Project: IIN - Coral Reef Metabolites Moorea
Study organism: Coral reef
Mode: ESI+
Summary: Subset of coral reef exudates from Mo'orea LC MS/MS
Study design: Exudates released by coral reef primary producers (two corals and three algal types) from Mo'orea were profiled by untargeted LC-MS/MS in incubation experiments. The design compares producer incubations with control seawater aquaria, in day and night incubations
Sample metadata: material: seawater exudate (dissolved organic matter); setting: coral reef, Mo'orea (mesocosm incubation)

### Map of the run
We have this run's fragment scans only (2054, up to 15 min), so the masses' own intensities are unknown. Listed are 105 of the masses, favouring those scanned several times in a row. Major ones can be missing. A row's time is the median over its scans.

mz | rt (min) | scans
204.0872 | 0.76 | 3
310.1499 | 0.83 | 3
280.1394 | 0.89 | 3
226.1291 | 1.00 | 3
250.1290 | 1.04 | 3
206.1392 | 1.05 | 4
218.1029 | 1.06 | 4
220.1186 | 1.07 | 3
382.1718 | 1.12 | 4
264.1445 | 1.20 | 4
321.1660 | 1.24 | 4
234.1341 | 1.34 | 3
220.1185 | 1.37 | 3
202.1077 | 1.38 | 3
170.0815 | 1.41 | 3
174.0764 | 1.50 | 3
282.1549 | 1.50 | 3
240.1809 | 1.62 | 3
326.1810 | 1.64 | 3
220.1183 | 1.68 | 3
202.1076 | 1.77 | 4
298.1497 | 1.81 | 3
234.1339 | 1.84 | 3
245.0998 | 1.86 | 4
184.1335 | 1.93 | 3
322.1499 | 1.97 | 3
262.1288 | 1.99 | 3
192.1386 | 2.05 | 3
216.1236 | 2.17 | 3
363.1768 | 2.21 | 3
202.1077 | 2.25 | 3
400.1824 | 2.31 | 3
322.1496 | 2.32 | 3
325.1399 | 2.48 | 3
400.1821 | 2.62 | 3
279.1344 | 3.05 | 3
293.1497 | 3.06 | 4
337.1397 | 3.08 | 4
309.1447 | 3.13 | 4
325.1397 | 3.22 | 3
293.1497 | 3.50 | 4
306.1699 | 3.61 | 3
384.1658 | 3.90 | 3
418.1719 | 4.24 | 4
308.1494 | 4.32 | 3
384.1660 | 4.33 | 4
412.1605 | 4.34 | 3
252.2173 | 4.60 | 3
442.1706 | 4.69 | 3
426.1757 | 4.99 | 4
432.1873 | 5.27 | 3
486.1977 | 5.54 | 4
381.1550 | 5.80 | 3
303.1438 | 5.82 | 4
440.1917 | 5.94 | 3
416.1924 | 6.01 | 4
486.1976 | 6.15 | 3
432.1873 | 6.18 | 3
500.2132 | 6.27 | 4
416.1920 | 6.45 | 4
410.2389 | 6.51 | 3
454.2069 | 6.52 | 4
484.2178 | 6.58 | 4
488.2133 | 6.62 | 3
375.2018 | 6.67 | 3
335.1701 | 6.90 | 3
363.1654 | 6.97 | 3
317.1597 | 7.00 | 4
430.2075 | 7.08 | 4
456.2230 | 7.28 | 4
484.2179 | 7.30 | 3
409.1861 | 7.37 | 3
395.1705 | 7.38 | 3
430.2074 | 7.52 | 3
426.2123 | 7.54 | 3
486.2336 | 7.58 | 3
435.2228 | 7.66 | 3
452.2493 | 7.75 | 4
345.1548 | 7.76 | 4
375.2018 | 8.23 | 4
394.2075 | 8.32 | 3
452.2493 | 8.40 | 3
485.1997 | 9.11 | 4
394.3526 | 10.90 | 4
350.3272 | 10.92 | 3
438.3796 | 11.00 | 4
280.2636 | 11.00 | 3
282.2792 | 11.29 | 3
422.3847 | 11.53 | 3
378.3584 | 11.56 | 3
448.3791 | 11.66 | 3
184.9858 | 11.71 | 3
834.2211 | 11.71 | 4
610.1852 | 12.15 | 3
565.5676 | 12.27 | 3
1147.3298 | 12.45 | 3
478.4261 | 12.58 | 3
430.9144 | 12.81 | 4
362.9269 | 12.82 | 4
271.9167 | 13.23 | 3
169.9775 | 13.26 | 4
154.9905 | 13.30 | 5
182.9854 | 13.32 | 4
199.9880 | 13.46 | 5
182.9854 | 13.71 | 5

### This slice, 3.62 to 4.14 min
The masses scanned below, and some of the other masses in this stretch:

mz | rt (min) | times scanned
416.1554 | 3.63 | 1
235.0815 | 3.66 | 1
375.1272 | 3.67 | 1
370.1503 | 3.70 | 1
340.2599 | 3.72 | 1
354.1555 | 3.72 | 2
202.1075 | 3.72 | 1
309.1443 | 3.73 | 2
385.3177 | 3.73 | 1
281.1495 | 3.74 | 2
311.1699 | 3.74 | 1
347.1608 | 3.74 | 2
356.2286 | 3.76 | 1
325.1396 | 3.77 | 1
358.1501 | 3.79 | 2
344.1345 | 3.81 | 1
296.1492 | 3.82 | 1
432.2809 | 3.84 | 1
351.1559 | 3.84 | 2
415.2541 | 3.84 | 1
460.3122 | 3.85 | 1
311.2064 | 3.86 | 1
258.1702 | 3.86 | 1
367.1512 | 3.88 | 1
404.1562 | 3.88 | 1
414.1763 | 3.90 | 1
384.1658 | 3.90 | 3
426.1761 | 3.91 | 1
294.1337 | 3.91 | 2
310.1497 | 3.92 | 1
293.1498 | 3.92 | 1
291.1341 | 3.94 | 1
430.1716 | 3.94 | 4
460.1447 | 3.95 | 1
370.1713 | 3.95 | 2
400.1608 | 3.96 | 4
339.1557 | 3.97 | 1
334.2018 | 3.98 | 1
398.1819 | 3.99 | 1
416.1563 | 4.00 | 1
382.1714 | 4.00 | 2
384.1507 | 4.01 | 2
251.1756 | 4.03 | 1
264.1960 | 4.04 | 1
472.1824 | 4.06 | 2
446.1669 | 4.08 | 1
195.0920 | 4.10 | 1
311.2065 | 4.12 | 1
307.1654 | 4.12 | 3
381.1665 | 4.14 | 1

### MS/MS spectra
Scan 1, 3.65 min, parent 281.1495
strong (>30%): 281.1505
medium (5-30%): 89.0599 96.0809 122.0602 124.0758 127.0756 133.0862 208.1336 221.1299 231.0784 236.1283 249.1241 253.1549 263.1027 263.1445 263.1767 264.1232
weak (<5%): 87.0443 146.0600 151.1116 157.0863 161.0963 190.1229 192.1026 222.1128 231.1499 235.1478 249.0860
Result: Tentative composition C14H21N2O4+. This scan alone may not settle the call.
Fragment ions: 281.1505 = precursor | 264.1232 = C14H18NO4+ | 253.1549 = C13H21N2O3+ | 249.1241 = C13H17N2O3+ | 236.1283 = C13H18NO3+ | 222.1128 = C12H16NO3+ | 208.1336 = C12H18NO2+ | 192.1026 = C11H14NO2+ | 190.1229 = C12H16NO+ | 161.0963 = C11H13O+ | 157.0863 = C8H13O3+ | 151.1116 = C10H15O+ | 146.0600 = C9H8NO+ | 127.0756 = C7H11O2+ | 124.0758 = C7H10NO+ | 122.0602 = C7H8NO+ | 96.0809 = C6H10N+ | 87.0443 = C4H7O2+

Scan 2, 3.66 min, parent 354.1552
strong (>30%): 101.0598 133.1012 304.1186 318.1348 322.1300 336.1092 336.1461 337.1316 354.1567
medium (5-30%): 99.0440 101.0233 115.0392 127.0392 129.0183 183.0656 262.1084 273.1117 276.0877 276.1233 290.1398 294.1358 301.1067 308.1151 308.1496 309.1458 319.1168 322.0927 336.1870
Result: Tentative composition C17H24NO7+.
Fragment ions: 354.1567 = precursor | 322.1300 = C16H20NO6+ | 319.1168 = C17H19O6+ | 318.1348 = C17H20NO5+ | 308.1496 = C16H22NO5+ | 304.1186 = C16H18NO5+ | 301.1067 = C17H17O5+ | 290.1398 = C16H20NO4+ | 276.1233 = C15H18NO4+ | 276.0877 = C14H14NO5+ | 273.1117 = C16H17O4+ | 262.1084 = C14H16NO4+ | 183.0656 = C9H11O4+ | 133.1012 = C10H13+ | 129.0183 = C5H5O4+ | 127.0392 = C6H7O3+ | 115.0392 = C5H7O3+ | 101.0598 = C5H9O2+ | 101.0233 = C4H5O3+ | 99.0440 = C5H7O2+

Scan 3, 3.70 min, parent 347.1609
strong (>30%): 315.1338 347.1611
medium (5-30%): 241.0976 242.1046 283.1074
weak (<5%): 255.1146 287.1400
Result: Tentatively COc1cc(-c2nc3c(n2O)C(=O)CC(C)(C)C3)cc(OC)c1OC or a related isomer (C18H22N2O5, [M+H]+).
Fragment ions: 347.1611 = precursor | 315.1338 = C17H19N2O4+ | 287.1400 = C16H19N2O3+ | 283.1074 = C16H15N2O3+ | 241.0976 = C14H13N2O2+

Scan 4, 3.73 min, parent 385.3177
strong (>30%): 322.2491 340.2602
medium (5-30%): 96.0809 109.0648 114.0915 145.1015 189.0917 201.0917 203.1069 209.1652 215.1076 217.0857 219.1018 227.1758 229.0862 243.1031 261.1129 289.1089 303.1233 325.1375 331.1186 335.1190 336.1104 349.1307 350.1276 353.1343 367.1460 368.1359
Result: Mass differences fit C2H7N to 340.2602. By mass alone: 145.1015 C11H13+, 114.0915 C6H12NO+, 109.0648 C7H9O+, 96.0809 C6H10N+. Ranked ion formulas (unconfirmed): C20H41N4O3+, score 0.20. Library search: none.

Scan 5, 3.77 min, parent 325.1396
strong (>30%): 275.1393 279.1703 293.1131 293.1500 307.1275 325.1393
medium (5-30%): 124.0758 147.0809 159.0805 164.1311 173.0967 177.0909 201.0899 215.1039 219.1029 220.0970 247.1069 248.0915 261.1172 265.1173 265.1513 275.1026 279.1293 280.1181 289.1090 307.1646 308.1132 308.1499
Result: Tentative composition C15H21N2O6+.
Fragment ions: 325.1393 = precursor | 308.1132 = C15H18NO6+ | 293.1131 = C14H17N2O5+ | 280.1181 = C14H18NO5+ | 275.1026 = C14H15N2O4+ | 248.0915 = C13H14NO4+ | 220.0970 = C12H14NO3+ | 177.0909 = C11H13O2+ | 173.0967 = C12H13O+ | 164.1311 = C10H16N2+• | 159.0805 = C11H11O+ | 147.0809 = C10H11O+ | 124.0758 = C7H10NO+

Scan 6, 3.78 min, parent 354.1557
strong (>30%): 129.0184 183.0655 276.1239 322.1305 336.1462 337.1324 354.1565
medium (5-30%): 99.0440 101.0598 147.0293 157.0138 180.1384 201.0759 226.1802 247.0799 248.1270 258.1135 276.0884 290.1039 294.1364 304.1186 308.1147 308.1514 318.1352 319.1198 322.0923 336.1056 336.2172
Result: Tentative composition C17H24NO7+.

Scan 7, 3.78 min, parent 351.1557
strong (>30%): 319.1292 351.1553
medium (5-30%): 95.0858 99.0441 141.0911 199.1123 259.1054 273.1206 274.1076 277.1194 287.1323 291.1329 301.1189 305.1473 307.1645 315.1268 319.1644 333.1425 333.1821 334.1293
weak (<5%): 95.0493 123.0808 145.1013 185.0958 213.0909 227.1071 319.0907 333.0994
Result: Tentative composition C17H23N2O6+.
Fragment ions: 351.1553 = precursor | 334.1293 = C17H20NO6+ | 319.1292 = C16H19N2O5+ | 307.1645 = C16H23N2O4+ | 301.1189 = C16H17N2O4+ | 277.1194 = C14H17N2O4+ | 274.1076 = C15H16NO4+ | 273.1206 = C12H19NO6+• | 259.1054 = C11H17NO6+• | 227.1071 = C15H15O2+ | 213.0909 = C14H13O2+ | 199.1123 = C14H15O+ | 185.0958 = C13H13O+ | 145.1013 = C11H13+ | 141.0911 = C8H13O2+ | 123.0808 = C8H11O+ | 99.0441 = C5H7O2+ | 95.0858 = C7H11+ | 95.0493 = C6H7O+

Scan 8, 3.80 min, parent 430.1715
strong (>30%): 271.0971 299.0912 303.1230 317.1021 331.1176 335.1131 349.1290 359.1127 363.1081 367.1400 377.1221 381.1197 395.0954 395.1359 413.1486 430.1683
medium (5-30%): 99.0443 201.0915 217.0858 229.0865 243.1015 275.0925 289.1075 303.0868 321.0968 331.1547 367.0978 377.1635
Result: By mass alone: 99.0443 C5H7O2+. No formula scored well. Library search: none.

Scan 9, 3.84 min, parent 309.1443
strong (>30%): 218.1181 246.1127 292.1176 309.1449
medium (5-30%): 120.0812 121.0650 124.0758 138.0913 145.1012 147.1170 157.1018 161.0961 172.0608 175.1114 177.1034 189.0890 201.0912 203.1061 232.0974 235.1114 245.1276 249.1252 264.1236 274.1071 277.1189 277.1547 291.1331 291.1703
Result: Ion formula C15H21N2O5+; adduct and structure open.
Fragment ions: 309.1449 = precursor | 292.1176 = C15H18NO5+ | 277.1189 = C14H17N2O4+ | 274.1071 = C15H16NO4+ | 264.1236 = C14H18NO4+ | 246.1127 = C14H16NO3+ | 232.0974 = C13H14NO3+ | 218.1181 = C13H16NO2+ | 203.1061 = C13H15O2+ | 201.0912 = C13H13O2+ | 177.1034 = C10H13N2O+ | 175.1114 = C12H15O+ | 172.0608 = C7H10NO4+ | 161.0961 = C11H13O+ | 157.1018 = C12H13+ | 147.1170 = C11H15+ | 145.1012 = C11H13+ | 138.0913 = C8H12NO+ | 124.0758 = C7H10NO+ | 121.0650 = C8H9O+ | 120.0812 = C8H10N+

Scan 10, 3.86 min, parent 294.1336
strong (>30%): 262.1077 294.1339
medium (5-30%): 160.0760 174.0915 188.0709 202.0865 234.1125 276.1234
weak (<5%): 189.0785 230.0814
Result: Ion formula C15H20NO5+; adduct and structure open.
Fragment ions: 294.1339 = precursor | 276.1234 = C15H18NO4+ | 262.1077 = C14H16NO4+ | 234.1125 = C13H16NO3+ | 230.0814 = C13H12NO3+ | 202.0865 = C12H12NO2+ | 188.0709 = C11H10NO2+ | 174.0915 = C11H12NO+ | 160.0760 = C10H10NO+

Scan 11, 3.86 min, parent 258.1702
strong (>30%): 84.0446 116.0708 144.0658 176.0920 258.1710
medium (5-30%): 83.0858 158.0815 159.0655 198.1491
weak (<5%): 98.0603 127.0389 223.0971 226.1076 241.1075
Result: Ion formula C13H24NO4+; adduct and structure open. Likely class: Carboxylic acids and derivatives.
Fragment ions: 258.1710 = precursor | 198.1491 = C11H20NO2+ | 176.0920 = C7H14NO4+ | 159.0655 = C7H11O4+ | 158.0815 = C7H12NO3+ | 144.0658 = C6H10NO3+ | 116.0708 = C5H10NO2+ | 84.0446 = C4H6NO+ | 83.0858 = C6H11+

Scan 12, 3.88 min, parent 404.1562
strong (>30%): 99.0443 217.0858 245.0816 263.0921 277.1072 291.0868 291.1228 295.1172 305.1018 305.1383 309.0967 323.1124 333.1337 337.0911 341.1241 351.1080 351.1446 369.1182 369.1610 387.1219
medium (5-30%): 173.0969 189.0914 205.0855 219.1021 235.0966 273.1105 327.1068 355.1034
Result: Likely formula C17H22O10 ([M+NH4]+, ion C17H26NO10+).
Fragment ions: 369.1182 = C17H21O9+ | 355.1034 = C16H19O9+ | 351.1080 = C17H19O8+ | 341.1241 = C16H21O8+ | 337.0911 = C16H17O8+ | 327.1068 = C15H19O8+ | 323.1124 = C16H19O7+ | 309.0967 = C15H17O7+ | 305.1018 = C16H17O6+ | 295.1172 = C15H19O6+ | 291.1228 = C16H19O5+ | 291.0868 = C15H15O6+ | 277.1072 = C15H17O5+ | 263.0921 = C14H15O5+ | 245.0816 = C14H13O4+ | 235.0966 = C13H15O4+ | 219.1021 = C13H15O3+ | 217.0858 = C13H13O3+ | 205.0855 = C12H13O3+ | 189.0914 = C12H13O2+ | 173.0969 = C12H13O+ | 99.0443 = C5H7O2+

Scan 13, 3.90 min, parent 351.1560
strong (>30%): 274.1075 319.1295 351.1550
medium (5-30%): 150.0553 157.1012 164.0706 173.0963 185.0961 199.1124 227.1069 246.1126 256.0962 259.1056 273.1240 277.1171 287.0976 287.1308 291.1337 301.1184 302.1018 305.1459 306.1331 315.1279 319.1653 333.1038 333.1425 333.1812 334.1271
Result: Tentative composition C17H23N2O6+. This scan alone may not settle the call.
Fragment ions: 351.1550 = precursor | 319.1295 = C16H19N2O5+ | 306.1331 = C16H20NO5+ | 302.1018 = C16H16NO5+ | 301.1184 = C16H17N2O4+ | 291.1337 = C15H19N2O4+ | 274.1075 = C15H16NO4+ | 273.1240 = C15H17N2O3+ | 256.0962 = C15H14NO3+ | 246.1126 = C14H16NO3+ | 227.1069 = C15H15O2+ | 199.1124 = C14H15O+ | 185.0961 = C13H13O+ | 173.0963 = C12H13O+ | 164.0706 = C9H10NO2+ | 157.1012 = C12H13+ | 150.0553 = C8H8NO2+

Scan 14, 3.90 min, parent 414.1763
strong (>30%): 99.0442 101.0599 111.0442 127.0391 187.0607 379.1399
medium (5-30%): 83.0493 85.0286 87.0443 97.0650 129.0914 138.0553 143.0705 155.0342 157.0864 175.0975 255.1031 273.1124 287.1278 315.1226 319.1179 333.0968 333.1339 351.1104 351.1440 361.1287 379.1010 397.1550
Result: Likely formula C19H24O9 ([M+NH4]+, ion C19H28NO9+).
Fragment ions: 379.1399 = C19H23O8+ | 361.1287 = C19H21O7+ | 351.1440 = C18H23O7+ | 333.1339 = C18H21O6+ | 333.0968 = C17H17O7+ | 319.1179 = C17H19O6+ | 315.1226 = C18H19O5+ | 287.1278 = C17H19O4+ | 273.1124 = C16H17O4+ | 187.0607 = C8H11O5+ | 175.0975 = C8H15O4+ | 157.0864 = C8H13O3+ | 155.0342 = C7H7O4+ | 143.0705 = C7H11O3+ | 129.0914 = C7H13O2+ | 127.0391 = C6H7O3+ | 111.0442 = C6H7O2+ | 101.0599 = C5H9O2+ | 99.0442 = C5H7O2+ | 97.0650 = C6H9O+ | 87.0443 = C4H7O2+ | 85.0286 = C4H5O2+ | 83.0493 = C5H7O+

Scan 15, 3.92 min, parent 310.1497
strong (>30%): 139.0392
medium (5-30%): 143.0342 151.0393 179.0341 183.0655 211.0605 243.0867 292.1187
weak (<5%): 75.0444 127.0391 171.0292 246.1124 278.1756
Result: Likely formula C12H20O8 ([M+NH4]+, ion C12H24NO8+).
Fragment ions: 243.0867 = C11H15O6+ | 211.0605 = C10H11O5+ | 183.0655 = C9H11O4+ | 179.0341 = C9H7O4+ | 151.0393 = C8H7O3+ | 143.0342 = C6H7O4+ | 139.0392 = C7H7O3+ | 127.0391 = C6H7O3+

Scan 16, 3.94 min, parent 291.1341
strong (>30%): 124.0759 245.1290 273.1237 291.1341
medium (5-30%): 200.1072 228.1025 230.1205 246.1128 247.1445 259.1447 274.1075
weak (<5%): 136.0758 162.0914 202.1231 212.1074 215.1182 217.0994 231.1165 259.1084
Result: Ion formula C15H19N2O4+; adduct and structure open.
Fragment ions: 291.1341 = precursor | 274.1075 = C15H16NO4+ | 273.1237 = C15H17N2O3+ | 247.1445 = C14H19N2O2+ | 246.1128 = C14H16NO3+ | 245.1290 = C14H17N2O2+ | 228.1025 = C14H14NO2+ | 200.1072 = C13H14NO+ | 124.0759 = C7H10NO+

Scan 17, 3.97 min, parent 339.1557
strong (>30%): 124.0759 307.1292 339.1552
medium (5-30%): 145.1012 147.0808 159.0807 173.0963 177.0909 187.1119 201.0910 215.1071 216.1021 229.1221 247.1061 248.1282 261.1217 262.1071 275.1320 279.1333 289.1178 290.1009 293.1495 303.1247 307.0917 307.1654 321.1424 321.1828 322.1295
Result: Tentative composition C19H24NaO4+. Another ion of the same compound would help confirm this.

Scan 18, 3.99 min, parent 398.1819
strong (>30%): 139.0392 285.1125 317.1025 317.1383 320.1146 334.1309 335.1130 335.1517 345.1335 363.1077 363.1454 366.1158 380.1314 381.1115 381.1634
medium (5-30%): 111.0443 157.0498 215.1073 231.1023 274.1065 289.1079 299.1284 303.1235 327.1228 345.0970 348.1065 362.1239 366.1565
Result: Mass differences fit CH4O to 366.1565, H2O + NH3 to 363.1454. By mass alone: 157.0498 C7H9O4+, 139.0392 C7H7O3+, 111.0443 C6H7O2+. No formula scored well. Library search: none.

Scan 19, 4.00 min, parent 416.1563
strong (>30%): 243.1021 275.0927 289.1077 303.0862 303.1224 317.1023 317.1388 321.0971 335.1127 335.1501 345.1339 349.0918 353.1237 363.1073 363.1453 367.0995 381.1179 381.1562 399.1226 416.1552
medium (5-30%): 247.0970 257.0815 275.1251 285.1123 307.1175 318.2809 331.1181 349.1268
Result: Likely formula C18H22O10 ([M+NH4]+, ion C18H26NO10+).
Fragment ions: 416.1552 = precursor | 381.1179 = C18H21O9+ | 363.1073 = C18H19O8+ | 353.1237 = C17H21O8+ | 349.0918 = C17H17O8+ | 335.1127 = C17H19O7+ | 321.0971 = C16H17O7+ | 317.1023 = C17H17O6+ | 307.1175 = C16H19O6+ | 303.1224 = C17H19O5+ | 303.0862 = C16H15O6+ | 289.1077 = C16H17O5+ | 285.1123 = C17H17O4+ | 275.0927 = C15H15O5+ | 257.0815 = C15H13O4+ | 247.0970 = C14H15O4+ | 243.1021 = C15H15O3+

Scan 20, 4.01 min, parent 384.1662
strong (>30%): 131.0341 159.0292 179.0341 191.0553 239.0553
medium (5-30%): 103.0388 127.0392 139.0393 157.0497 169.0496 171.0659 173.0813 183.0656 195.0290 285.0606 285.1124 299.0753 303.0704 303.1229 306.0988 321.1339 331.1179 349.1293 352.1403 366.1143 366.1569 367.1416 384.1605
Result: Tentative composition C18H26NO8+. This scan alone may not settle the call.
Fragment ions: 352.1403 = C17H22NO7+ | 349.1293 = C18H21O7+ | 331.1179 = C18H19O6+ | 321.1339 = C17H21O6+ | 303.1229 = C17H19O5+ | 285.1124 = C17H17O4+ | 285.0606 = C12H13O8+ | 239.0553 = C11H11O6+ | 195.0290 = C9H7O5+ | 191.0553 = C7H11O6+ | 183.0656 = C9H11O4+ | 179.0341 = C9H7O4+ | 173.0813 = C8H13O4+ | 171.0659 = C8H11O4+ | 169.0496 = C8H9O4+ | 159.0292 = C6H7O5+ | 157.0497 = C7H9O4+ | 139.0393 = C7H7O3+ | 131.0341 = C5H7O4+ | 127.0392 = C6H7O3+ | 103.0388 = C4H7O3+

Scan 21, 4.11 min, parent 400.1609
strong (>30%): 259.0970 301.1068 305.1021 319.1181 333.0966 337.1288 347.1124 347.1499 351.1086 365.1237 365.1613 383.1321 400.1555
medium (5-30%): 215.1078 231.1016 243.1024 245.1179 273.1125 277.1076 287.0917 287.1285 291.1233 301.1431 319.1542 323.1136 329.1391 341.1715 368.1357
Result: Tentative composition C18H26NO9+. This scan alone may not settle the call.
Fragment ions: 368.1357 = C17H22NO8+ | 365.1237 = C18H21O8+ | 351.1086 = C17H19O8+ | 347.1124 = C18H19O7+ | 337.1288 = C17H21O7+ | 333.0966 = C17H17O7+ | 323.1136 = C16H19O7+ | 319.1181 = C17H19O6+ | 305.1021 = C16H17O6+ | 301.1068 = C17H17O5+ | 291.1233 = C16H19O5+ | 287.1285 = C17H19O4+ | 287.0917 = C16H15O5+ | 277.1076 = C15H17O5+ | 273.1125 = C16H17O4+ | 259.0970 = C15H15O4+ | 245.1179 = C15H17O3+ | 243.1024 = C15H15O3+ | 231.1016 = C14H15O3+ | 215.1078 = C14H15O2+

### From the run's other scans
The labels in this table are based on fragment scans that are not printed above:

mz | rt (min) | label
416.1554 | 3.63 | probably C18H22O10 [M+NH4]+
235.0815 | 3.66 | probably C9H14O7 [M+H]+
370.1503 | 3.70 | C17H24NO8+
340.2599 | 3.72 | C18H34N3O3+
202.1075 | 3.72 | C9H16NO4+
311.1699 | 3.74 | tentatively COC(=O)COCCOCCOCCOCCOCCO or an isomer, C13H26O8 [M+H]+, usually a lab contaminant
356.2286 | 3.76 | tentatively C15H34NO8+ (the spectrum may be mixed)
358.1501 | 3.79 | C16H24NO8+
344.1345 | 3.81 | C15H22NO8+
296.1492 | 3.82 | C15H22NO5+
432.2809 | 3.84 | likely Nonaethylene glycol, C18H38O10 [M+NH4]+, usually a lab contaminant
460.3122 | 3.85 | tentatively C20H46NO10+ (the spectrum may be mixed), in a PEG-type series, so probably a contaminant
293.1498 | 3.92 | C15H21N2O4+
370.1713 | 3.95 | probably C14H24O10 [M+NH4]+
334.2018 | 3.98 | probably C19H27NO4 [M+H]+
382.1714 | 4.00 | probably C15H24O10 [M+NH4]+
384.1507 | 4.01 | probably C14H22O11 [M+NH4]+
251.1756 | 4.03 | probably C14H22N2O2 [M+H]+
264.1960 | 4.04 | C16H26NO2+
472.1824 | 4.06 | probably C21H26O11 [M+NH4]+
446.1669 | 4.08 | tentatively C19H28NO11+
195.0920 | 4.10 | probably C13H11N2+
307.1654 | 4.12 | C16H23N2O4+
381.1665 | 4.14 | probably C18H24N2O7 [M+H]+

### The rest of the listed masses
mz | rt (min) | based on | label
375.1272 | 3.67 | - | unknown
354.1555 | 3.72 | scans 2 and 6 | tentatively C17H24NO7+
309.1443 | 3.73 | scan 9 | C15H21N2O5+
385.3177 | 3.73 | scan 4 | unknown
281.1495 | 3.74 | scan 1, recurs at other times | tentatively C14H21N2O4+ (perhaps background, or a peak's tail)
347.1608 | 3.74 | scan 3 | tentatively COc1cc(-c2nc3c(n2O)C(=O)CC(C)(C)C3)cc(OC)c1OC or an isomer, C18H22N2O5 [M+H]+
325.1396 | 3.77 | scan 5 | tentatively C15H21N2O6+
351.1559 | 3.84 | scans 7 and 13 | tentatively C17H23N2O6+
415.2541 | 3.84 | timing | probably [M+H]+ of the molecule that gives 432.2809 (likely Nonaethylene glycol), usually a lab contaminant
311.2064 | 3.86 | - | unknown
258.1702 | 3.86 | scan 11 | C13H24NO4+
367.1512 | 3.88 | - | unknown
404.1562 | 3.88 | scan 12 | probably C17H22O10 [M+NH4]+
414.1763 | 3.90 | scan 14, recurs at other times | probably C19H24O9 [M+NH4]+ (perhaps background, or a peak's tail)
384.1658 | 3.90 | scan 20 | tentatively C18H26NO8+
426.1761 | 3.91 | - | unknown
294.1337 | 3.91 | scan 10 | C15H20NO5+
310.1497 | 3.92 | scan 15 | probably C12H20O8 [M+NH4]+
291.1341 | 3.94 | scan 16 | C15H19N2O4+
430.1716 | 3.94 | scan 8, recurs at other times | unknown (perhaps background, or a peak's tail)
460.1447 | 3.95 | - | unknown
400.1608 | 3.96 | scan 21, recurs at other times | tentatively C18H26NO9+ (perhaps background, or a peak's tail)
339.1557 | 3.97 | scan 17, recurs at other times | tentatively C19H24NaO4+ (perhaps background, or a peak's tail)
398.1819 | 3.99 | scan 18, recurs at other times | unknown (perhaps background, or a peak's tail)
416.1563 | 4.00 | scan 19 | probably C18H22O10 [M+NH4]+
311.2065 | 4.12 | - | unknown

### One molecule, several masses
- At 3.84 min, 2 masses probably come from one molecule, likely Nonaethylene glycol (C18H38O10), usually a lab contaminant: 432.2809 [M+NH4]+ and 415.2541 [M+H]+.